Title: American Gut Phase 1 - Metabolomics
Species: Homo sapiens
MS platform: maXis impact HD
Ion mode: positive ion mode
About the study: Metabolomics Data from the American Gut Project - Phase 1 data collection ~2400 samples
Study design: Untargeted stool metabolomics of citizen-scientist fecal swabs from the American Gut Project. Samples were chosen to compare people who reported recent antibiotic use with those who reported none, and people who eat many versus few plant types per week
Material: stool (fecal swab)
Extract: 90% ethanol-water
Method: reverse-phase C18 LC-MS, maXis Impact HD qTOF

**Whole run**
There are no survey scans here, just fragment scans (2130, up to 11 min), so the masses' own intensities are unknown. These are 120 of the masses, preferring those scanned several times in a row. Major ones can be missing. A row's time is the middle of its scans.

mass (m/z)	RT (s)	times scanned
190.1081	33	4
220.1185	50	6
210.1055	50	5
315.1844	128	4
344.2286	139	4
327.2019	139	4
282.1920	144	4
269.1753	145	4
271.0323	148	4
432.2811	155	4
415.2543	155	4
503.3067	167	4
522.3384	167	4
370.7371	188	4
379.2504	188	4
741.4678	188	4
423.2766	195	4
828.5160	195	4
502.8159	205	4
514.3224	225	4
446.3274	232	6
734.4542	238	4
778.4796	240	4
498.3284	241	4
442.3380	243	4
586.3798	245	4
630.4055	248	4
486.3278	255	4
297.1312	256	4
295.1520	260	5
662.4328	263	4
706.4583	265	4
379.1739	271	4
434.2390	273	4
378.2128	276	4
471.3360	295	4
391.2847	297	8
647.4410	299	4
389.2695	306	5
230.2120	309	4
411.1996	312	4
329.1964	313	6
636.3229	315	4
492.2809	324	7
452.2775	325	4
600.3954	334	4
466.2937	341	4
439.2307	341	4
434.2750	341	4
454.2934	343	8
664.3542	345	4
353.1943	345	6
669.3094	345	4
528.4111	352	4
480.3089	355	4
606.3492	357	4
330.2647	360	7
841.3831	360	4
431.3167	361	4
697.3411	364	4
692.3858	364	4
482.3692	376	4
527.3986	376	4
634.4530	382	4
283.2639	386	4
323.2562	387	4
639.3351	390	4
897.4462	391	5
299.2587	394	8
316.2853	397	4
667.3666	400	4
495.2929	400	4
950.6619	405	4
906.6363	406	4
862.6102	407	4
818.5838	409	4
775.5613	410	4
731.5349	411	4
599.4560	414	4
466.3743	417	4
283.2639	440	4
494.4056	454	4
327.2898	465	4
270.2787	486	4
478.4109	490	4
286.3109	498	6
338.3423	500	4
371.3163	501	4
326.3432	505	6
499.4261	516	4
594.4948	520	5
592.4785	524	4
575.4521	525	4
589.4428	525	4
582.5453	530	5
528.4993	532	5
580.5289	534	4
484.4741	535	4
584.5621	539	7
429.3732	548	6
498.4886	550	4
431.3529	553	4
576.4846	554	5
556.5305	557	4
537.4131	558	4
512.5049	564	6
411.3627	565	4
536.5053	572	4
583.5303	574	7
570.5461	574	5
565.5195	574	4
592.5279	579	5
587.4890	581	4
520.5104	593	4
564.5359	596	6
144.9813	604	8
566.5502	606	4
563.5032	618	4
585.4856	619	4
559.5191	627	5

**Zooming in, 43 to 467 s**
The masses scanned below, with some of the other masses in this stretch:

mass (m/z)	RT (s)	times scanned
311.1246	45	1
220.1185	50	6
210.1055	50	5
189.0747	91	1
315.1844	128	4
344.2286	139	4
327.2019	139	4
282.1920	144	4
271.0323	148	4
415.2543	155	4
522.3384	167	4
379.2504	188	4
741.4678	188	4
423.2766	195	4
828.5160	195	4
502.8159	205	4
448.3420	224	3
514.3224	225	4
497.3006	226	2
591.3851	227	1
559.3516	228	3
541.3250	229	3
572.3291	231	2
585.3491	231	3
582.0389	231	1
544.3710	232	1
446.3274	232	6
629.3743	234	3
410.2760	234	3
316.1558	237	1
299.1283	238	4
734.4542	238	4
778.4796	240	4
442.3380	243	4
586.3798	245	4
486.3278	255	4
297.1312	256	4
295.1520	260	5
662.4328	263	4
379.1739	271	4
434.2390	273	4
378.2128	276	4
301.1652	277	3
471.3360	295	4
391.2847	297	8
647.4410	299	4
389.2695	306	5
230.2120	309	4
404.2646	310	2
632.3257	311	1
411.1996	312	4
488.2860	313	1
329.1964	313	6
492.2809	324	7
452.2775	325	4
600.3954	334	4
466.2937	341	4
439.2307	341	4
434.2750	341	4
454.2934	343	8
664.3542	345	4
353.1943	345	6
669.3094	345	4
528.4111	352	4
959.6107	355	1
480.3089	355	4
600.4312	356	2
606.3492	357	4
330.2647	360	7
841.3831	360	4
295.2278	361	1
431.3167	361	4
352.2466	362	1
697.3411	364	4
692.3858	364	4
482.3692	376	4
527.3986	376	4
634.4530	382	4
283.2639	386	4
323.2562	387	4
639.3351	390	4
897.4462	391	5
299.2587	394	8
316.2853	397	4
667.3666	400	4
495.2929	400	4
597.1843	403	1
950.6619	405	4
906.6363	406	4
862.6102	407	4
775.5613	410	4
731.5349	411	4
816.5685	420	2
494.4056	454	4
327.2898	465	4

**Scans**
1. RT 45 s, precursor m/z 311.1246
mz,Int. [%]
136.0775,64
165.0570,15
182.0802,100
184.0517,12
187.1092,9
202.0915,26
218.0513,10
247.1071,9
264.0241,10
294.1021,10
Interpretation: The ion is C14H19N2O6+.

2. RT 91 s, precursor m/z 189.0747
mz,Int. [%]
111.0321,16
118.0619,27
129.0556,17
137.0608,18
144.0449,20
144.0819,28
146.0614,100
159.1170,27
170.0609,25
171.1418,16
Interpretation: Fragments with one fitting formula: 129.0556 C6H9O3+. No formula scored well. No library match.

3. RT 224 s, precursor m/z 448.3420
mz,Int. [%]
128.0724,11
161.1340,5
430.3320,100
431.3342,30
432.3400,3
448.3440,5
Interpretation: The ion is C27H46NO4+. A better scan would help confirm this. Estimated probability 0.91.
Fragment ions: 430.3320 C27H44NO3+ loss of H2O | 448.3440 C27H46NO4+ precursor

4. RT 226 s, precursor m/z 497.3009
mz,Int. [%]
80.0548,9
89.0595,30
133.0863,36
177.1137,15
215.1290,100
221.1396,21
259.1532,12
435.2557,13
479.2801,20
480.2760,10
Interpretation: Fragments with one fitting formula: 89.0595 C4H9O2+. No formula scored well. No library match.

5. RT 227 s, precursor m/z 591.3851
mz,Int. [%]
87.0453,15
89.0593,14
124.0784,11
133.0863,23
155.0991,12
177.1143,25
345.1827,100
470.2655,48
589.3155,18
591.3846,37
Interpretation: Fragments with one fitting formula: 89.0593 C4H9O2+. No formula scored well. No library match.

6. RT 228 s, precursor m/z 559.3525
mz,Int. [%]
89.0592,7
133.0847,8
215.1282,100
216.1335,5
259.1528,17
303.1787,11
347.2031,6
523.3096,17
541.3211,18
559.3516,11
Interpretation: Fragments with one fitting formula: 89.0592 C4H9O2+. Tentative formulas, best first: C27H51N4O6S+, score 0.10. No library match.

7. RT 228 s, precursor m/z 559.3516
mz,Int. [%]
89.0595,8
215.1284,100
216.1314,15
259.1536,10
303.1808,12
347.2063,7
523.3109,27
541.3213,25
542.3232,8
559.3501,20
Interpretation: Fragments with one fitting formula: 89.0595 C4H9O2+. No formula scored well. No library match.

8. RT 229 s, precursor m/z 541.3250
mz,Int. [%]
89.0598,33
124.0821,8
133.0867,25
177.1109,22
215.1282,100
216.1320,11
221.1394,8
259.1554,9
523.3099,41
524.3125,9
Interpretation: Ion formula probably C25H49O12+. A better scan would help confirm this. Estimated probability 0.70.
Candidates for C25H48O12 [M+H]+, with the chance of each: O=C(O)CCCCCCCC(=O)OCCOCCOCCOCCOCCOCCOCCOCCO (in silico) 0.12 | something else 0.88
Fragment ions: 89.0598 C4H9O2+ | 215.1282 C11H19O4+ | 221.1394 C10H21O5+ | 259.1554 C13H23O5+ | 523.3099 C25H47O11+ loss of H2O

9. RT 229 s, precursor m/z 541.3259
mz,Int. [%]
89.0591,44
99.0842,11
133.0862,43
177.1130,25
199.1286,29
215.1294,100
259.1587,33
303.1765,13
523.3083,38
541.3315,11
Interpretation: Fragments with one fitting formula: 89.0591 C4H9O2+. No formula scored well. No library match.

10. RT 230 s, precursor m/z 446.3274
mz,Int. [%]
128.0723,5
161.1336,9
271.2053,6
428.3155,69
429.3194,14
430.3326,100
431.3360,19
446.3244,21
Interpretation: The ion is C27H44NO4+.

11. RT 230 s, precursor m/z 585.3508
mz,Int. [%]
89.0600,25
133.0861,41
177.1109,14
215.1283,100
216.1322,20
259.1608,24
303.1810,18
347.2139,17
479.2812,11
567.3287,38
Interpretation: Ion formula probably C27H53O13+. A better scan would help confirm this. Estimated probability 0.73.
Candidates for C27H52O13 [M+H]+, with the chance of each: C#CCOCCOCCOCCOCCOCCOCCOCCOCCOCCOCCOCCOCCO 0.24 | something else 0.76
Fragment ions: 89.0600 C4H9O2+ | 215.1283 C11H19O4+ | 303.1810 C15H27O6+

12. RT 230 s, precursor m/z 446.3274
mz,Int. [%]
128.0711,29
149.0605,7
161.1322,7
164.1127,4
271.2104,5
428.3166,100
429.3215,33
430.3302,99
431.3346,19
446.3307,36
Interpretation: The ion is C27H44NO4+. A better scan would help confirm this.

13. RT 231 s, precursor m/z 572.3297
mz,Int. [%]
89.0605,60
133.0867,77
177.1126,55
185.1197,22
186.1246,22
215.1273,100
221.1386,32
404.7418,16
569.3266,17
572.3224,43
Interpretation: Fragments with one fitting formula: 89.0605 C4H9O2+. No formula scored well. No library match.

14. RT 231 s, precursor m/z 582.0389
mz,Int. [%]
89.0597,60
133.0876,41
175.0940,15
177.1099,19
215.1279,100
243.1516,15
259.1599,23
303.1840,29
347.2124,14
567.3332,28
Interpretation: Fragments with one fitting formula: 89.0597 C4H9O2+. No formula scored well. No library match.

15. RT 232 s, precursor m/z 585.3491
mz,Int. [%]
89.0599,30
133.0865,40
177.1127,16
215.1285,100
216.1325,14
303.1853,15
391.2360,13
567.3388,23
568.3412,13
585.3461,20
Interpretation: C27H53O13+; most likely C27H52O13 as [M+H]+. No structure assigned. A better scan would help confirm this. Estimated probability 0.73.
Candidates for C27H52O13 [M+H]+, with the chance of each: O=C(O)CCCCCCCC(=O)OCCOCCOCCOCCOCCOCCOCCOCCOCCO (in silico) 0.07 | C#CCOCCOCCOCCOCCOCCOCCOCCOCCOCCOCCOCCOCCO 0.05 | something else 0.88
Fragment ions: 89.0599 C4H9O2+ | 177.1127 C8H17O4+ | 215.1285 C11H19O4+ | 567.3388 C27H51O12+ loss of H2O | 585.3461 C27H53O13+ precursor

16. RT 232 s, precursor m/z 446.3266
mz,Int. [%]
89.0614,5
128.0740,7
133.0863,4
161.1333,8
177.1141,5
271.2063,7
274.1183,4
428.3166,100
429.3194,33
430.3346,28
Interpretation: The ion is C27H44NO4+. A better scan would help confirm this. Estimated probability 0.96.
Fragment ions: 161.1333 C12H17+ | 271.2063 C19H27O+ | 428.3166 C27H42NO3+ loss of H2O

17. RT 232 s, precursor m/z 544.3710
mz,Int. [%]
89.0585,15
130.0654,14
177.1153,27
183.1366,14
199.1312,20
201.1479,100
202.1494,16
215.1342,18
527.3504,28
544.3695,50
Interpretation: Ion formula probably C25H54NO11+. This spectrum alone may not be enough to confirm it.

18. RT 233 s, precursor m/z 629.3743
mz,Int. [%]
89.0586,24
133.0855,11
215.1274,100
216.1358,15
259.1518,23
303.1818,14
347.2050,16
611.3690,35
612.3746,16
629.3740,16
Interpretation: C29H57O14+; most likely C29H56O14 as [M+H]+. No structure assigned. A better scan would help confirm this. Estimated probability 0.75.
Candidates for C29H56O14 [M+H]+, with the chance of each: C#CCOCCOCCOCCOCCOCCOCCOCCOCCOCCOCCOCCOCCOCCO 0.35 | something else 0.65
Fragment ions: 215.1274 C11H19O4+ | 303.1818 C15H27O6+ | 629.3740 C29H57O14+ precursor

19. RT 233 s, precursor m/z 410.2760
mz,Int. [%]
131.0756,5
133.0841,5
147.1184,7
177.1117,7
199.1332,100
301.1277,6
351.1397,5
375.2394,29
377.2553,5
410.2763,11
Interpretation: Losses from the precursor: H2O + NH3 to 375.2394. Tentative formulas, best first: C19H40NO8+, score 0.51. The first would be C19H36O8 as [M+NH4]+. If C19H40NO8+: fragment formulas: 375.2394 C19H35O7+, 199.1332 C11H19O3+, 177.1117 C8H17O4+. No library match.

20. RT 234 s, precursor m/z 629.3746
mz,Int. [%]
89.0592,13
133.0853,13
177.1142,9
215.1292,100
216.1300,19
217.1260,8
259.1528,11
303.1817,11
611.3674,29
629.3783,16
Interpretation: C29H57O14+; most likely C29H56O14 as [M+H]+. No structure assigned. A better scan would help confirm this. Estimated probability 0.75.
Candidates for C29H56O14 [M+H]+, with the chance of each: C#CCOCCOCCOCCOCCOCCOCCOCCOCCOCCOCCOCCOCCOCCO 0.35 | something else 0.65
Fragment ions: 89.0592 C4H9O2+ | 215.1292 C11H19O4+ | 303.1817 C15H27O6+ | 611.3674 C29H55O13+ loss of H2O | 629.3783 C29H57O14+ precursor

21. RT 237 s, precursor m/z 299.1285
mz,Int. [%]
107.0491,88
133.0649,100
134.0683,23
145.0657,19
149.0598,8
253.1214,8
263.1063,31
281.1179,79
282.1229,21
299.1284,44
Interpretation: [M+H]+ of C18H18O4. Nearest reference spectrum Enterolactone, O=C1OCC(Cc2cccc(O)c2)C1Cc1cccc(O)c1; the fit is partial, so an isomer is as likely.
Fragment ions: 107.0491 C7H7O+ | 133.0649 C9H9O+ | 145.0657 C10H9O+ | 149.0598 C9H9O2+ | 263.1063 C18H15O2+ loss of 2 H2O | 281.1179 C18H17O3+ loss of H2O

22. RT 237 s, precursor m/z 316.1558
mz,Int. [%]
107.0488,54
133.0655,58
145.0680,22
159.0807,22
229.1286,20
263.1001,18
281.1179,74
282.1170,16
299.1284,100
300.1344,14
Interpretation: Elutes with scan 21, and the two masses fit one molecule, C18H18O4, as [M+H]+ there and [M+NH4]+ here. Tentatively Enterolactone, O=C1OCC(Cc2cccc(O)c2)C1Cc1cccc(O)c1 or a related isomer (C18H18O4, [M+NH4]+). Estimated probability 0.56.
Candidates for C18H18O4 [M+NH4]+, with the chance of each: Enterolactone, O=C1OCC(Cc2cccc(O)c2)C1Cc1cccc(O)c1 0.26 | something else 0.74
Fragment ions: 107.0488 C7H7O+ | 133.0655 C9H9O+ | 159.0807 C11H11O+ | 281.1179 C18H17O3+ loss of H2O + NH3 | 299.1284 C18H19O4+ loss of NH3

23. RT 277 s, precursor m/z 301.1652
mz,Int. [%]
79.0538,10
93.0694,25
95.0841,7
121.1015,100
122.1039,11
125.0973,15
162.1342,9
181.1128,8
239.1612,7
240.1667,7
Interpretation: The ion is C15H25O6+. Estimated probability 0.94.
Fragment ions: 79.0538 C6H7+ | 93.0694 C7H9+ | 121.1015 C9H13+ | 125.0973 C8H13O+

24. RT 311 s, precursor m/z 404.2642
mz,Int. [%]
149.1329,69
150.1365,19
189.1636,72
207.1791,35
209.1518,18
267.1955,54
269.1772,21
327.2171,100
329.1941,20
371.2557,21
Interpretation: The ion is C20H38NO7+. Estimated probability 0.99.
Fragment ions: 149.1329 C11H17+ | 189.1636 C14H21+ | 267.1955 C16H27O3+ | 269.1772 C18H23NO+• | 327.2171 C18H31O5+ loss of C2H7NO2

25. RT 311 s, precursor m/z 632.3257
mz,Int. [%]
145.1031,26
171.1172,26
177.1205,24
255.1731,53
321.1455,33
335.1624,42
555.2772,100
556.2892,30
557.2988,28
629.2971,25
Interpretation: Fragments with one fitting formula: 171.1172 C13H15+. No formula scored well. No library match.

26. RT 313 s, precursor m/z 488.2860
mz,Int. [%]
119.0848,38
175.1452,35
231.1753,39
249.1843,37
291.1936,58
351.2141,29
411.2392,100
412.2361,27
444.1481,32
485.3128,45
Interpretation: Ion formula probably C24H42NO9+. Another ion of the same compound would help confirm this.

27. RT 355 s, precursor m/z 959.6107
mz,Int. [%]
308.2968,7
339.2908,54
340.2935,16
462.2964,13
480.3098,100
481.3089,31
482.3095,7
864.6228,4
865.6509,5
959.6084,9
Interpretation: The ion is C46H93N2O14P2+. Estimated probability 0.97. Likely class: Glycerophospholipids.
Fragment ions: 308.2968 C20H38NO+ | 339.2908 C21H39O3+ | 462.2964 C23H45NO6P+ | 959.6084 C46H93N2O14P2+ precursor

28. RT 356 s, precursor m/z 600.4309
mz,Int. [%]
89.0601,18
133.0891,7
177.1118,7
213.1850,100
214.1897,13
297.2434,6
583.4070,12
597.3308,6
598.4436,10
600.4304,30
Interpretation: C29H62NO11+; most likely C29H58O11 as [M+NH4]+. No structure assigned. Estimated probability 0.92.
Candidates for C29H58O11 [M+NH4]+, with the chance of each: CCCCCCCCCCC(=O)OCCOCCOCCOCCOCCOCCOCCOCCOCCO (in silico) 0.19 | something else 0.81
Fragment ions: 89.0601 C4H9O2+ | 177.1118 C8H17O4+ | 213.1850 C13H25O2+ | 297.2434 C18H33O3+ | 583.4070 C29H59O11+ loss of NH3 | 600.4304 C29H62NO11+ precursor

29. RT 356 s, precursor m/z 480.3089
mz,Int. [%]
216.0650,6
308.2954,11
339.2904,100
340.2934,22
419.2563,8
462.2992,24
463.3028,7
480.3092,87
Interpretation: LPE 18:1, C23H46NO7P, [M+H]+; lysophosphatidylethanolamine by its class-specific fragments.
Fragment ions: 308.2954 C20H38NO+ | 339.2904 C21H39O3+ | 419.2563 C21H40O6P+ loss of C2H7NO | 462.2992 C23H45NO6P+ loss of H2O | 480.3092 C23H47NO7P+ precursor

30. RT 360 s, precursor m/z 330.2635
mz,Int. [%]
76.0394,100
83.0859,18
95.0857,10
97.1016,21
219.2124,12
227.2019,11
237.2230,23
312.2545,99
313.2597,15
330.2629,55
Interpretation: Tentatively 3-hydroxyhexadecanoyl glycine, CCCCCCCCCCCCCC(O)CC(=O)NCC(=O)O or a related isomer (C18H35NO4, [M+H]+). A better scan would help confirm this. Estimated probability 0.54.
Candidates for C18H35NO4 [M+H]+, with the chance of each: 3-hydroxyhexadecanoyl glycine, CCCCCCCCCCCCCC(O)CC(=O)NCC(=O)O 0.18 | something else 0.82
Fragment ions: 76.0394 C2H6NO2+ | 83.0859 C6H11+ | 95.0857 C7H11+ | 97.1016 C7H13+ | 227.2019 C14H27O2+ | 312.2545 C18H34NO3+ loss of H2O | 330.2629 C18H36NO4+ precursor

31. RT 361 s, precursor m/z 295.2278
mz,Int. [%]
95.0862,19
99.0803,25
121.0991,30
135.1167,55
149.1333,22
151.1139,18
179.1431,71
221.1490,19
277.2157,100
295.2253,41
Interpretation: The ion is C18H31O3+. Estimated probability 0.99.
Fragment ions: 95.0862 C7H11+ | 99.0803 C6H11O+ | 135.1167 C10H15+ | 149.1333 C11H17+ | 179.1431 C12H19O+ | 277.2157 C18H29O2+ loss of H2O | 295.2253 C18H31O3+ precursor

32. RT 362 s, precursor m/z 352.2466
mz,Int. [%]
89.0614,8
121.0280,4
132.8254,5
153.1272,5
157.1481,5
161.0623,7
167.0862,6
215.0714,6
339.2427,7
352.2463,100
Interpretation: Appears at about the same time as scan 30, and together they fit one molecule, C18H35NO4, as [M+H]+ there and [M+Na]+ here. That would make the ion C18H35NNaO4+.

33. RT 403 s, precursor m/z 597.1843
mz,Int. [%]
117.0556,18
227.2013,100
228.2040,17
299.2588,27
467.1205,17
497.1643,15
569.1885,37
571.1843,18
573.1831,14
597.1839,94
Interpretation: Losses from the precursor: CO to 569.1885. Fragments with one fitting formula: 117.0556 C5H9O3+. Tentative formulas, best first: C29H33N4O6S2+, score 0.14. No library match.

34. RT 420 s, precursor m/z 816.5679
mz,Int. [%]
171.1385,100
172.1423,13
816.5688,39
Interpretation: C40H82NO15+; most likely C40H78O15 as [M+NH4]+. No structure assigned. Estimated probability 0.97.
Candidates for C40H78O15 [M+NH4]+, with the chance of each: CCCCCCCC(=O)OCCOCCOCCOCCOCCOCCOCCOCCOCCOCCOCCOCCOC(=O)CCCCCCC 0.43 | CCCCCCCCCC(=O)OCCOCCOCCOCCOCCOCCOCCOCCOCCOCCOCCOCCOC(=O)CCCCC 0.12 | CCCCC(CC)C(=O)OCCOCCOCCOCCOCCOCCOCCOCCOCCOCCOCCOCCOC(=O)C(CC)CCCC 0.11 | CCCCCCCC(=O)OCCOCCOCCOCCOCCOCCOCCOCCOCCOCCOCCOCCOC(=O)C(CC)CCCC 0.09 | something else 0.25
Fragment ions: 171.1385 C10H19O2+ | 816.5688 C40H82NO15+ precursor

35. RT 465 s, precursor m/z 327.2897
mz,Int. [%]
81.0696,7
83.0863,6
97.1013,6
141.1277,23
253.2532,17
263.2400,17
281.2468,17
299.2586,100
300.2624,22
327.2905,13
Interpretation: C20H39O3+; most likely C20H38O3 as [M+H]+. No structure assigned. Estimated probability 0.98. Likely class: Fatty Acyls.
Candidates for C20H38O3 [M+H]+, with the chance of each: ethyl 10-oxooctadecanoate, CCCCCCCCC(=O)CCCCCCCCC(=O)OCC 0.25 | something else 0.75
Fragment ions: 81.0696 C6H9+ | 83.0863 C6H11+ | 97.1013 C7H13+ | 141.1277 C9H17O+ | 253.2532 C17H33O+ loss of C3H6O2 | 281.2468 C18H33O2+ loss of C2H6O | 299.2586 C18H35O3+ loss of C2H4 | 327.2905 C20H39O3+ precursor

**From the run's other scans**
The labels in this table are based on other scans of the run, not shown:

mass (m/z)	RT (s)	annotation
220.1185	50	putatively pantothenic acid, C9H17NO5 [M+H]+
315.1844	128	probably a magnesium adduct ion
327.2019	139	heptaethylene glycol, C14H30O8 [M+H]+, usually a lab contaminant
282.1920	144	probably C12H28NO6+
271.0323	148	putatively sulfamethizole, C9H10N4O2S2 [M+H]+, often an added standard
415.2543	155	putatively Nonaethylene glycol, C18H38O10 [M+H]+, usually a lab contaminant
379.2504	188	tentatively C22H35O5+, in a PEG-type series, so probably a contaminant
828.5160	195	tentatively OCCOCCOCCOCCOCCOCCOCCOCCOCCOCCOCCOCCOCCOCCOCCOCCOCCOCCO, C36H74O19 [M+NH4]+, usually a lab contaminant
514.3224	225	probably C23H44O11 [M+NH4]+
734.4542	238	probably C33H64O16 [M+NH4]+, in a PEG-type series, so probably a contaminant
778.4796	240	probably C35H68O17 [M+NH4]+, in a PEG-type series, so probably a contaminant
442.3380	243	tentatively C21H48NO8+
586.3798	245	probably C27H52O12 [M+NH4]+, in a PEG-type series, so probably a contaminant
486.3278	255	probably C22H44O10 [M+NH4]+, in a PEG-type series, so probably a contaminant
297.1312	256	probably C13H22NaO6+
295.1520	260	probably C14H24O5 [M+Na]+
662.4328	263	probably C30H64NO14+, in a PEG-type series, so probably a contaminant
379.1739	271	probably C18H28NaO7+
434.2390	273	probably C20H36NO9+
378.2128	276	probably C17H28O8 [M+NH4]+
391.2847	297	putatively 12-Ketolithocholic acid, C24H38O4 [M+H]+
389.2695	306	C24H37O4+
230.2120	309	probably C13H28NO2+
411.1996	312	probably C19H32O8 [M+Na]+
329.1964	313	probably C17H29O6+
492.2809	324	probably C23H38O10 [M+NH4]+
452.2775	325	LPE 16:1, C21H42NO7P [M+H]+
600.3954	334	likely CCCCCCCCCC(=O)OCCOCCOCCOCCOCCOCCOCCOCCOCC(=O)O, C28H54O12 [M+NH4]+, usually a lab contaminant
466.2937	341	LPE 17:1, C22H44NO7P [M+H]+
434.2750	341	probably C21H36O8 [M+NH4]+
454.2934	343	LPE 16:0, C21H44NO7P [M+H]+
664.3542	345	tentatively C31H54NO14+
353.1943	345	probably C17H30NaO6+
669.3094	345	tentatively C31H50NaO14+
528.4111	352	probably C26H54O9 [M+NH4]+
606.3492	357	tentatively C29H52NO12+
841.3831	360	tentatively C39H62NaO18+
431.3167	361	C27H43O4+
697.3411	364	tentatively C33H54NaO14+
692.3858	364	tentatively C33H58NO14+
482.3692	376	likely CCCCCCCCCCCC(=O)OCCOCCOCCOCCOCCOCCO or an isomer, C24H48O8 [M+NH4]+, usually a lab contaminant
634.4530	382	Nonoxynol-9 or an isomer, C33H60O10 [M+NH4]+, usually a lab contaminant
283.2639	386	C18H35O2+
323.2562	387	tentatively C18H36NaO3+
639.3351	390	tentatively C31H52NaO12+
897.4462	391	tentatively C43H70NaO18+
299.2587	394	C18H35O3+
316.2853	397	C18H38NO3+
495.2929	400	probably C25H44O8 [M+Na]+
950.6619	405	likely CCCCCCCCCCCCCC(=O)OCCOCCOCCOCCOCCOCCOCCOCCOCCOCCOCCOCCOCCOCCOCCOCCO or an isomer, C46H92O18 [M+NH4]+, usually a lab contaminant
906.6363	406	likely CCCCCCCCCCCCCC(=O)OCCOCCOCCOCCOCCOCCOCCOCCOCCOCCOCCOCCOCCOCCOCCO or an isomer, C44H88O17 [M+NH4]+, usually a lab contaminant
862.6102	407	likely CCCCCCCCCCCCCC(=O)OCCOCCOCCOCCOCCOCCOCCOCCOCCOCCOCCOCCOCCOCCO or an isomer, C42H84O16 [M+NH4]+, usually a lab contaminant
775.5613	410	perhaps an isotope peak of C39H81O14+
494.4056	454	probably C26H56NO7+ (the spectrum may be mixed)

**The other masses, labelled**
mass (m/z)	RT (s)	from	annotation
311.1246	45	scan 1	probably C14H19N2O6+
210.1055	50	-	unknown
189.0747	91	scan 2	unknown
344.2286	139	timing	probably [M+NH4]+ of the molecule that gives 327.2019 (heptaethylene glycol), usually a lab contaminant
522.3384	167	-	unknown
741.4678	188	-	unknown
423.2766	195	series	likely a PEG-type polymer or detergent, in a series 44.026 Da apart in neutral mass
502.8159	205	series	likely a PEG-type polymer or detergent, in a series 44.026 Da apart in neutral mass
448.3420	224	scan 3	probably C27H46NO4+
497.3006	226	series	likely a PEG-type polymer or detergent, in a series 44.026 Da apart in neutral mass
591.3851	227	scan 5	unknown
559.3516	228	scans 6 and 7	unknown
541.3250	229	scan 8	tentatively C25H49O12+, in a PEG-type series, so probably a contaminant
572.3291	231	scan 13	unknown
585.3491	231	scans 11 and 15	probably C27H52O13 [M+H]+, in a PEG-type series, so probably a contaminant
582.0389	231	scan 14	unknown
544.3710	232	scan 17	tentatively C25H54NO11+
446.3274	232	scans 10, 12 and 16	probably C27H44NO4+
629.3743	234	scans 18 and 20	probably C29H56O14 [M+H]+, in a PEG-type series, so probably a contaminant
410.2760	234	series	likely a PEG-type polymer or detergent, in a series 44.026 Da apart in neutral mass
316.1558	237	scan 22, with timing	probably [M+NH4]+ of the molecule that gives 299.1283 (tentatively Enterolactone or an isomer)
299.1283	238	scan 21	tentatively Enterolactone or an isomer, C18H18O4 [M+H]+
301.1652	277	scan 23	C15H25O6+
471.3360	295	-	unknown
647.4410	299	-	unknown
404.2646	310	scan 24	C20H38NO7+
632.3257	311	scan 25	unknown
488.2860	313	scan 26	tentatively C24H42NO9+
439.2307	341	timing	probably [M+Na]+ of the molecule that gives 434.2750 (C21H36O8)
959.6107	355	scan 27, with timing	probably [2M+H]+ of the molecule that gives 480.3089 (LPE 18:1)
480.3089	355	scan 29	LPE 18:1, C23H46NO7P [M+H]+
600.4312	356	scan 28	probably C29H58O11 [M+NH4]+
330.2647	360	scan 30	tentatively 3-hydroxyhexadecanoyl glycine or an isomer, C18H35NO4 [M+H]+
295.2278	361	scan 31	C18H31O3+
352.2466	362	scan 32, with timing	probably [M+Na]+ of the molecule that gives 330.2647 (tentatively 3-hydroxyhexadecanoyl glycine or an isomer)
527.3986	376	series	likely a PEG-type polymer or detergent, in a series 44.026 Da apart in neutral mass
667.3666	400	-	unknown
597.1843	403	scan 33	unknown
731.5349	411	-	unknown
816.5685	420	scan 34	probably C40H78O15 [M+NH4]+
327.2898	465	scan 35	probably C20H38O3 [M+H]+

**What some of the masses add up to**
- At 139 s, 2 masses probably come from one molecule, heptaethylene glycol (C14H30O8), usually a lab contaminant: 327.2019 [M+H]+ and 344.2286 [M+NH4]+.
- At 238 s, 2 masses probably come from one molecule, tentatively Enterolactone or an isomer (C18H18O4): 299.1283 [M+H]+ and 316.1558 [M+NH4]+.
- At 341 s, 2 masses probably come from one molecule, C21H36O8: 434.2750 [M+NH4]+ and 439.2307 [M+Na]+.
- At 355 s, 2 masses probably come from one molecule, LPE 18:1 (C23H46NO7P): 480.3089 [M+H]+ and 959.6107 [2M+H]+.
- At 360 s, 2 masses probably come from one molecule, tentatively 3-hydroxyhexadecanoyl glycine or an isomer (C18H35NO4): 330.2647 [M+H]+ and 352.2466 [M+Na]+.